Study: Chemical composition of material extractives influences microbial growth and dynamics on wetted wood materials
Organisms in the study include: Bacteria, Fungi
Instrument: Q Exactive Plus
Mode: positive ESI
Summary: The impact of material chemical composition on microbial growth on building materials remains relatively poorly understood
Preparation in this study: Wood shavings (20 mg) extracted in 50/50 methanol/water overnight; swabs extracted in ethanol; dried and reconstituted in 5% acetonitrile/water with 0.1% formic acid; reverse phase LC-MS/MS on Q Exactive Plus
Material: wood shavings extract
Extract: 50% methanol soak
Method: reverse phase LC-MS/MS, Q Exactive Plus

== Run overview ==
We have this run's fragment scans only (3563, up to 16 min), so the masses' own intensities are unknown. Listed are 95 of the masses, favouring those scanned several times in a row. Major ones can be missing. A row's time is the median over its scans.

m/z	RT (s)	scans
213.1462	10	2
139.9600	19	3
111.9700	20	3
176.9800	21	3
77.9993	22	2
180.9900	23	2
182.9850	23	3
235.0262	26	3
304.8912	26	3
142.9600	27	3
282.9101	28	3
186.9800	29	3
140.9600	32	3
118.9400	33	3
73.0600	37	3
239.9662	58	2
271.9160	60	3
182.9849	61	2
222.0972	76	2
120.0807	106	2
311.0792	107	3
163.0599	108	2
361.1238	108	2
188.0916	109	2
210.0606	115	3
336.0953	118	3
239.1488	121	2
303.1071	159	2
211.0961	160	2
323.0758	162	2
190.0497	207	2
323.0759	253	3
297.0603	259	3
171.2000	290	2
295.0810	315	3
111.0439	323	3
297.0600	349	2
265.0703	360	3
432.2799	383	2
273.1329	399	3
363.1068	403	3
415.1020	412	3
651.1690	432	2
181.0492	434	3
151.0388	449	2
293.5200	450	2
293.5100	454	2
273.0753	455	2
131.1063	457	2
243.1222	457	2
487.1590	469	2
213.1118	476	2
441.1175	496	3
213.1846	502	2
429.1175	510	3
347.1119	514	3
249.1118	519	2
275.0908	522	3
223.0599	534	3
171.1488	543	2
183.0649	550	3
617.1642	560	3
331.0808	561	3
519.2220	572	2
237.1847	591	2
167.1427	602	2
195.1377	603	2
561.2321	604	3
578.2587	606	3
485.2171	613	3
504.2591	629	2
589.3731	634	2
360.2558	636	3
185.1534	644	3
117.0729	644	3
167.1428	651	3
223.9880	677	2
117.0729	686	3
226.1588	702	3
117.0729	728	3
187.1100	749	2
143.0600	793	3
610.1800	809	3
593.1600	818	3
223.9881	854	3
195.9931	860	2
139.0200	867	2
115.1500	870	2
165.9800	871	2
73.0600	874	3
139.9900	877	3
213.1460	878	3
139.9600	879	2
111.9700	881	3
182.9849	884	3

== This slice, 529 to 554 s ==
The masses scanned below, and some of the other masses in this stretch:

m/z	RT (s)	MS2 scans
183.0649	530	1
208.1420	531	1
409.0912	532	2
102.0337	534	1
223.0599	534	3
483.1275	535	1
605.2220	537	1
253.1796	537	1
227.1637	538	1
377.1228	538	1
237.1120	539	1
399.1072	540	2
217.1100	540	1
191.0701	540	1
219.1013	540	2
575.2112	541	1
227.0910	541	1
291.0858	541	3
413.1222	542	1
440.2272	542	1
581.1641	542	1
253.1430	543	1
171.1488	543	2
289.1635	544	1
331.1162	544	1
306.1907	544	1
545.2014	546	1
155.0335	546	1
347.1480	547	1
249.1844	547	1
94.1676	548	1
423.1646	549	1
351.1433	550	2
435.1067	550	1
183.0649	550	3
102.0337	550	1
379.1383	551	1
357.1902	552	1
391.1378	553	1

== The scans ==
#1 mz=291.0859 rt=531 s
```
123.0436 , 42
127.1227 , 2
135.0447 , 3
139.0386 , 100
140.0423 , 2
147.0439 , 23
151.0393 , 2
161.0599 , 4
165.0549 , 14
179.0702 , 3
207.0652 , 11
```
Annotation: [M+H]+, C15H14O6, Oc1cc(O)c2c(c1)OC(c1ccc(O)c(O)c1)C(O)C2, epicatechin [level 2] The spectrum does not separate it from 3`,4,4`,5,7-Pentahydroxyflavan (Oc1cc(O)c2c(c1)OC(c1ccc(O)c(O)c1)CC2O).
Annotated peaks: 123.0436: C7H7O2+; 139.0386: C7H7O3+; 147.0439: C9H7O2+; 151.0393: C8H7O3+; 161.0599: C10H9O2+; 165.0549: C9H9O3+; 179.0702: C10H11O3+; 207.0652: C11H11O4+

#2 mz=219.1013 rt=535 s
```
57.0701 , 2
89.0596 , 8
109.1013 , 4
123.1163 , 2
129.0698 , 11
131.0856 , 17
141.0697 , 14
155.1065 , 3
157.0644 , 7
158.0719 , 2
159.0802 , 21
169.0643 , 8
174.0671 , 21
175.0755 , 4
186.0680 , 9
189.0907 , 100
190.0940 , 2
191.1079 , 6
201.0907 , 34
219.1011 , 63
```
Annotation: The ion is C13H15O3+.
Annotated peaks: 129.0698: C10H9+; 131.0856: C10H11+; 141.0697: C11H9+; 157.0644: C11H9O+; 159.0802: C11H11O+; 169.0643: C12H9O+; 174.0671: C11H10O2+•; 175.0755: C11H11O2+; 189.0907: C12H13O2+; 201.0907: C13H13O2+; 219.1011: C13H15O3+ precursor

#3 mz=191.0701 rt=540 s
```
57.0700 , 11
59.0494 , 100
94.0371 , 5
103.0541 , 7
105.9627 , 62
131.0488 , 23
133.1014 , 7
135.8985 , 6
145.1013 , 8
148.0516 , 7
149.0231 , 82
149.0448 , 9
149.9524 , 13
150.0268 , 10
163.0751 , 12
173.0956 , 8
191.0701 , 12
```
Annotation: The ion is C11H11O3+.
Possible structures for C11H12O4 [M+H-H2O]+ (probability): 13% Methyl ferulate, COC(=O)C=Cc1ccc(O)c(OC)c1; 87% not listed
Annotated peaks: 59.0494: C3H7O+; 103.0541: C8H7+; 131.0488: C9H7O+; 149.0231: C8H5O3+; 163.0751: C10H11O2+; 191.0701: C11H11O3+ precursor

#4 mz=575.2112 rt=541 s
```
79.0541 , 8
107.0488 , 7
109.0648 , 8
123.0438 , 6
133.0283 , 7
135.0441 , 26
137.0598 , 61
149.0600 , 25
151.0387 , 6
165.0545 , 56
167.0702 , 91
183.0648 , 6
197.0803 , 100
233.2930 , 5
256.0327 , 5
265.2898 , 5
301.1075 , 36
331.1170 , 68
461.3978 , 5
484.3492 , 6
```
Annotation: Ion C29H35O12+, likely [M+H]+ of C29H34O12; structure open.
Annotated peaks: 79.0541: C6H7+; 107.0488: C7H7O+; 109.0648: C7H9O+; 123.0438: C7H7O2+; 133.0283: C8H5O2+; 135.0441: C8H7O2+; 137.0598: C8H9O2+; 149.0600: C9H9O2+; 151.0387: C8H7O3+; 165.0545: C9H9O3+; 167.0702: C9H11O3+; 183.0648: C9H11O4+; 197.0803: C10H13O4+; 301.1075: C17H17O5+; 331.1170: C18H19O6+

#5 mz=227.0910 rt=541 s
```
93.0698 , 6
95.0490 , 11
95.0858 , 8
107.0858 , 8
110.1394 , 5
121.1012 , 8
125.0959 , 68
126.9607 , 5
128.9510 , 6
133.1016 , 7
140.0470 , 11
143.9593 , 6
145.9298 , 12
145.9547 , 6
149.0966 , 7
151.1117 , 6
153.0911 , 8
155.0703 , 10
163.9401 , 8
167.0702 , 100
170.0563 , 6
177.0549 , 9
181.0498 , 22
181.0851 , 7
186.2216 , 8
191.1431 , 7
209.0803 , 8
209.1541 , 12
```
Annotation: Ion C11H15O5+, likely [M+H]+ of C11H14O5; structure open.
Annotated peaks: 93.0698: C7H9+; 95.0490: C6H7O+; 95.0858: C7H11+; 107.0858: C8H11+; 121.1012: C9H13+; 125.0959: C8H13O+; 140.0470: C7H8O3+•; 149.0966: C10H13O+; 153.0911: C9H13O2+; 155.0703: C8H11O3+; 167.0702: C9H11O3+; 177.0549: C10H9O3+; 181.0498: C9H9O4+; 181.0851: C10H13O3+; 209.0803: C11H13O4+

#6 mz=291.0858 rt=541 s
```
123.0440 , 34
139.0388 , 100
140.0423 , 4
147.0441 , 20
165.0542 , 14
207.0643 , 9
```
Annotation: Neutral formula C15H14O6 ([M+H]+); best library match epicatechin, SMILES Oc1cc(O)c2c(c1)OC(c1ccc(O)c(O)c1)C(O)C2. Could also be 3`,4,4`,5,7-Pentahydroxyflavan (Oc1cc(O)c2c(c1)OC(c1ccc(O)c(O)c1)CC2O). Compound class: Flavonoids.
Annotated peaks: 123.0440: C7H7O2+; 139.0388: C7H7O3+; 147.0441: C9H7O2+; 165.0542: C9H9O3+; 207.0643: C11H11O4+

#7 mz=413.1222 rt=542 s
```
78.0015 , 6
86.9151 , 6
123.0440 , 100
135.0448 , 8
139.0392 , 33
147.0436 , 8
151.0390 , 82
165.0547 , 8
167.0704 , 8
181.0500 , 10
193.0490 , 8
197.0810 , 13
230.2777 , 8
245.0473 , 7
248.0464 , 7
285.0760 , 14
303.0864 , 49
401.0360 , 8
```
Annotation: Ion C22H21O8+, likely [M+H]+ of C22H20O8; structure open. Likely class: Flavonoids.
Possible structures for C22H20O8 [M+H]+ (probability): 14% 4beta-(2,4-Dihydroxy-3-methoxyphenyl)fisetinidol, COc1c(O)ccc(C2c3ccc(O)cc3OC(c3ccc(O)c(O)c3)C2O)c1O; 86% not listed
Annotated peaks: 123.0440: C7H7O2+; 135.0448: C8H7O2+; 139.0392: C7H7O3+; 147.0436: C9H7O2+; 151.0390: C8H7O3+; 165.0547: C9H9O3+; 167.0704: C9H11O3+; 181.0500: C9H9O4+; 193.0490: C10H9O4+; 197.0810: C10H13O4+; 285.0760: C16H13O5+; 303.0864: C16H15O6+

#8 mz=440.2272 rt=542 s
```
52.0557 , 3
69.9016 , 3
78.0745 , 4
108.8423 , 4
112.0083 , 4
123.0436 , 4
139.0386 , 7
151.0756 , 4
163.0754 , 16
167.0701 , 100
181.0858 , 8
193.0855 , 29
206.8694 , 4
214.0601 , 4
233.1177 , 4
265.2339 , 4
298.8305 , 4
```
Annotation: Ion C22H34NO8+, likely [M+NH4]+ of C22H30O8; structure open.
Possible structures for C22H30O8 [M+NH4]+ (probability): 34% 5,5'-Dimethoxysecoisolariciresinol, COc1cc(CC(CO)C(CO)Cc2cc(OC)c(O)c(OC)c2)cc(OC)c1O; 5% COc1cc(CC(O)C(O)CC(O)CCc2cc(OC)c(O)c(OC)c2)ccc1O; 61% not listed
Annotated peaks: 123.0436: C7H7O2+; 139.0386: C7H7O3+; 163.0754: C10H11O2+; 167.0701: C9H11O3+; 181.0858: C10H13O3+; 193.0855: C11H13O3+; 233.1177: C14H17O3+

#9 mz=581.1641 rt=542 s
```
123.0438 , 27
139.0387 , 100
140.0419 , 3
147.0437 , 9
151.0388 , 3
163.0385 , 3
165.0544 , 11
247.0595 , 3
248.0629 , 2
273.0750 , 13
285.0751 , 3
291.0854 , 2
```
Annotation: The ion is C30H29O12+. Likely class: Flavonoids.
Annotated peaks: 123.0438: C7H7O2+; 139.0387: C7H7O3+; 147.0437: C9H7O2+; 165.0544: C9H9O3+; 273.0750: C15H13O5+

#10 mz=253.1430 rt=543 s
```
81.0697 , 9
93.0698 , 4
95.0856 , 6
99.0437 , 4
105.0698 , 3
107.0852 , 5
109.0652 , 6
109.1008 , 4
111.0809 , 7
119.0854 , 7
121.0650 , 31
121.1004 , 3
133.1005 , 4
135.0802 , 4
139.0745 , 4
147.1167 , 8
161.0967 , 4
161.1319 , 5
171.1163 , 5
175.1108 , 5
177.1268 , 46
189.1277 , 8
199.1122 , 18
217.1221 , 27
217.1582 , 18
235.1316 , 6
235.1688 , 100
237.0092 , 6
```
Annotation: Ion C14H21O4+, likely [M+H]+ of C14H20O4; structure open.
Annotated peaks: 81.0697: C6H9+; 93.0698: C7H9+; 95.0856: C7H11+; 99.0437: C5H7O2+; 107.0852: C8H11+; 109.0652: C7H9O+; 111.0809: C7H11O+; 119.0854: C9H11+; 121.0650: C8H9O+; 135.0802: C9H11O+; 139.0745: C8H11O2+; 147.1167: C11H15+; 161.0967: C11H13O+; 161.1319: C12H17+; 171.1163: C13H15+; 175.1108: C12H15O+; 177.1268: C12H17O+; 189.1277: C13H17O+; 199.1122: C14H15O+; 217.1221: C14H17O2+; 235.1316: C14H19O3+

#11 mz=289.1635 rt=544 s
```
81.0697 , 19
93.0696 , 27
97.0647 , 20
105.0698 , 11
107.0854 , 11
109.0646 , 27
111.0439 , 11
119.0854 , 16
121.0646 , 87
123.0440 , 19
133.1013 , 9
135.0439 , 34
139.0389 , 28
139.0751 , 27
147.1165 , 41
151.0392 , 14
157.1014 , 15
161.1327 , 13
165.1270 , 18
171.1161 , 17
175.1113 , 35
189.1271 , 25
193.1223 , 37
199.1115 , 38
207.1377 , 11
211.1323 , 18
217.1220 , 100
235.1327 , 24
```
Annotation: Ion C14H25O6+, likely [M+H]+ of C14H24O6; structure open.
Possible structures for C14H24O6 [M+H]+ (probability): 30% 3,10-dihydroxy-4,9-dimethyldodec-6-enedioic acid, CC(CC=CCC(C)C(O)CC(=O)O)C(O)CC(=O)O; 70% not listed
Annotated peaks: 81.0697: C6H9+; 93.0696: C7H9+; 97.0647: C6H9O+; 105.0698: C8H9+; 107.0854: C8H11+; 109.0646: C7H9O+; 111.0439: C6H7O2+; 119.0854: C9H11+; 121.0646: C8H9O+; 123.0440: C7H7O2+; 133.1013: C10H13+; 135.0439: C8H7O2+; 139.0389: C7H7O3+; 139.0751: C8H11O2+; 147.1165: C11H15+; 151.0392: C8H7O3+; 157.1014: C12H13+; 161.1327: C12H17+; 165.1270: C11H17O+; 171.1161: C13H15+; 175.1113: C12H15O+; 189.1271: C13H17O+; 193.1223: C12H17O2+; 199.1115: C14H15O+; 207.1377: C13H19O2+; 211.1323: C12H19O3+; 217.1220: C14H17O2+; 235.1327: C14H19O3+

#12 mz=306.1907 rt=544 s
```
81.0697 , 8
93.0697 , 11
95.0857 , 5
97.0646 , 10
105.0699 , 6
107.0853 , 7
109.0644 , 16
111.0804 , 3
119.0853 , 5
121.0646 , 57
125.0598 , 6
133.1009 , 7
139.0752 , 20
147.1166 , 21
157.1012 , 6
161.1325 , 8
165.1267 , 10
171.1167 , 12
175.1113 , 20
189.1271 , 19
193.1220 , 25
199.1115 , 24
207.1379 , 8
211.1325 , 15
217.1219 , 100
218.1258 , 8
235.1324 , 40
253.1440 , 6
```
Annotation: Appears at about the same time as scan 11, and together they fit one molecule, C14H24O6, as [M+H]+ there and [M+NH4]+ here. The ion is then C14H28NO6+.
Possible structures for C14H24O6 [M+NH4]+ (probability): 29% 3,10-dihydroxy-4,9-dimethyldodec-6-enedioic acid, CC(CC=CCC(C)C(O)CC(=O)O)C(O)CC(=O)O; 71% not listed
Annotated peaks: 81.0697: C6H9+; 93.0697: C7H9+; 95.0857: C7H11+; 97.0646: C6H9O+; 105.0699: C8H9+; 107.0853: C8H11+; 109.0644: C7H9O+; 119.0853: C9H11+; 121.0646: C8H9O+; 125.0598: C7H9O2+; 133.1009: C10H13+; 139.0752: C8H11O2+; 147.1166: C11H15+; 157.1012: C12H13+; 161.1325: C12H17+; 165.1267: C11H17O+; 171.1167: C13H15+; 175.1113: C12H15O+; 189.1271: C13H17O+; 193.1220: C12H17O2+; 207.1379: C13H19O2+; 211.1325: C12H19O3+; 217.1219: C14H17O2+; 235.1324: C14H19O3+; 253.1440: C14H21O4+

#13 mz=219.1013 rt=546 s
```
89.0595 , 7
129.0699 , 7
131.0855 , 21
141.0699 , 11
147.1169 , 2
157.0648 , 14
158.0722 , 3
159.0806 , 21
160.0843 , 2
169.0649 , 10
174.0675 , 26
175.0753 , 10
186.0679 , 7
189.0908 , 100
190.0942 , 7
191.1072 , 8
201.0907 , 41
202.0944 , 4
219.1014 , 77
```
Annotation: The ion is C13H15O3+.
Annotated peaks: 129.0699: C10H9+; 131.0855: C10H11+; 141.0699: C11H9+; 157.0648: C11H9O+; 159.0806: C11H11O+; 169.0649: C12H9O+; 174.0675: C11H10O2+•; 175.0753: C11H11O2+; 189.0908: C12H13O2+; 191.1072: C12H15O2+; 201.0907: C13H13O2+; 219.1014: C13H15O3+ precursor

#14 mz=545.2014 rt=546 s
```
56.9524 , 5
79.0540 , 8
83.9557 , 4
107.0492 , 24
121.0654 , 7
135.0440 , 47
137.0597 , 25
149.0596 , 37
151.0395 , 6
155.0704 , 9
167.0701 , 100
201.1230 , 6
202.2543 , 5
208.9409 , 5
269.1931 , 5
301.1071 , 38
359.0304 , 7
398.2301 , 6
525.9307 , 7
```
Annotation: Ion C28H33O11+, likely [M+H]+ of C28H32O11; structure open.
Annotated peaks: 79.0540: C6H7+; 107.0492: C7H7O+; 121.0654: C8H9O+; 135.0440: C8H7O2+; 137.0597: C8H9O2+; 149.0596: C9H9O2+; 151.0395: C8H7O3+; 155.0704: C8H11O3+; 167.0701: C9H11O3+; 301.1071: C17H17O5+

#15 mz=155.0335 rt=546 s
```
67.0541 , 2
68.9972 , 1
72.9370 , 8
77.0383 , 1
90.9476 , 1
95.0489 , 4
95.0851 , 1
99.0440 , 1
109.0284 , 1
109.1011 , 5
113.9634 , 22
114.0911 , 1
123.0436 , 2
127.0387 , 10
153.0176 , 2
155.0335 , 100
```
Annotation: The ion is C7H7O4+.

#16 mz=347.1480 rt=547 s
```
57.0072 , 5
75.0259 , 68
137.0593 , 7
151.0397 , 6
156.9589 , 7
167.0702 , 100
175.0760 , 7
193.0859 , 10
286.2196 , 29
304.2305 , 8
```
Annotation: Ion C19H23O6+, likely [M+H]+ of C19H22O6; structure open.
Annotated peaks: 137.0593: C8H9O2+; 151.0397: C8H7O3+; 167.0702: C9H11O3+; 175.0760: C11H11O2+; 193.0859: C11H13O3+

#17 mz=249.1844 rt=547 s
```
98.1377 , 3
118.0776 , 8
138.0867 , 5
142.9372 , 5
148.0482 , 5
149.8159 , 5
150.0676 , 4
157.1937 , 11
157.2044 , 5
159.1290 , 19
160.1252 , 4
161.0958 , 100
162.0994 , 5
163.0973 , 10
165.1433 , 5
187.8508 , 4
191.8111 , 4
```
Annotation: Best ion formula, uncertain: C16H25O2+. May be an in-source fragment.
Annotated peaks: 161.0958: C11H13O+

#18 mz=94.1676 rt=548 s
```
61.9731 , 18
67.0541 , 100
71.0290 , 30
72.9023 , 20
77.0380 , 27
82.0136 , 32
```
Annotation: No confident formula. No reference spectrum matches.

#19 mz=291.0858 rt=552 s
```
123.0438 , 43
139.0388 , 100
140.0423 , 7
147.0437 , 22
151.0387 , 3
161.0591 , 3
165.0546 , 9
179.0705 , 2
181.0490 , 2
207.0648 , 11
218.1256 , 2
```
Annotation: Putatively epicatechin (C15H14O6, [M+H]+): Oc1cc(O)c2c(c1)OC(c1ccc(O)c(O)c1)C(O)C2 Alternative with the same formula: 3`,4,4`,5,7-Pentahydroxyflavan (Oc1cc(O)c2c(c1)OC(c1ccc(O)c(O)c1)CC2O).
Annotated peaks: 123.0438: C7H7O2+; 139.0388: C7H7O3+; 147.0437: C9H7O2+; 151.0387: C8H7O3+; 161.0591: C10H9O2+; 165.0546: C9H9O3+; 179.0705: C10H11O3+; 181.0490: C9H9O4+; 207.0648: C11H11O4+

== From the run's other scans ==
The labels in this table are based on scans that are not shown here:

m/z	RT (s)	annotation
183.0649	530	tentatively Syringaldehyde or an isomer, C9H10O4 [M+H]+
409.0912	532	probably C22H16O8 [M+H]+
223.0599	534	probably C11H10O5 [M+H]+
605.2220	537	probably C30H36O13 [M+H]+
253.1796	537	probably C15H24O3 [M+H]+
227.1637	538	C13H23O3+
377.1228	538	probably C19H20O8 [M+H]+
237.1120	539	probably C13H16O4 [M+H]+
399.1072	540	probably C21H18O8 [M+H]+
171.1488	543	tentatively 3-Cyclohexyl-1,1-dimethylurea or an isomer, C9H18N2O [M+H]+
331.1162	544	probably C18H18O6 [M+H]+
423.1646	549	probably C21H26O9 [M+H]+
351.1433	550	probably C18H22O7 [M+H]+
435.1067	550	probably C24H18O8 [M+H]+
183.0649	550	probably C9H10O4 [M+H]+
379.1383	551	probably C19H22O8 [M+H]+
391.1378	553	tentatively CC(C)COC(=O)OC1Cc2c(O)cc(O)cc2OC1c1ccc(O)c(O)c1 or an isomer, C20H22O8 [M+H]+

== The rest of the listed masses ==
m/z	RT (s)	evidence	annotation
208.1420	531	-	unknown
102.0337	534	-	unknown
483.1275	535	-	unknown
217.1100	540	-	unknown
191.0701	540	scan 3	C11H11O3+
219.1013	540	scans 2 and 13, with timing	probably [M+H-H2O]+ of the molecule that gives 237.1120 (C13H16O4)
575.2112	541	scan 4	probably C29H34O12 [M+H]+
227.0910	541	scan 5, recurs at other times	probably C11H14O5 [M+H]+ (perhaps background, or a peak's tail)
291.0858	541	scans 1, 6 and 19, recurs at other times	putatively epicatechin or an isomer, C15H14O6 [M+H]+ (perhaps background, or a peak's tail)
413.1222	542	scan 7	probably C22H20O8 [M+H]+
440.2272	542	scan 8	probably C22H30O8 [M+NH4]+
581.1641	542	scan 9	C30H29O12+
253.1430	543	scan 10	probably C14H20O4 [M+H]+
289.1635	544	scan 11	probably C14H24O6 [M+H]+
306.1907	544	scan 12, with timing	probably [M+NH4]+ of the molecule that gives 289.1635 (C14H24O6)
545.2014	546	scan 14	probably C28H32O11 [M+H]+
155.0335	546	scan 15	probably C7H7O4+
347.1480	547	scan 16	probably C19H22O6 [M+H]+
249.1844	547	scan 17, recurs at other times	tentatively C16H25O2+ (perhaps background, or a peak's tail)
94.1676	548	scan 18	unknown
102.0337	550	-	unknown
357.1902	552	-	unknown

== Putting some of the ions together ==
- At 539 s, 2 masses probably come from one molecule, C13H16O4: 237.1120 [M+H]+ and 219.1013 [M+H-H2O]+.
- At 544 s, 2 masses probably come from one molecule, C14H24O6: 289.1635 [M+H]+ and 306.1907 [M+NH4]+.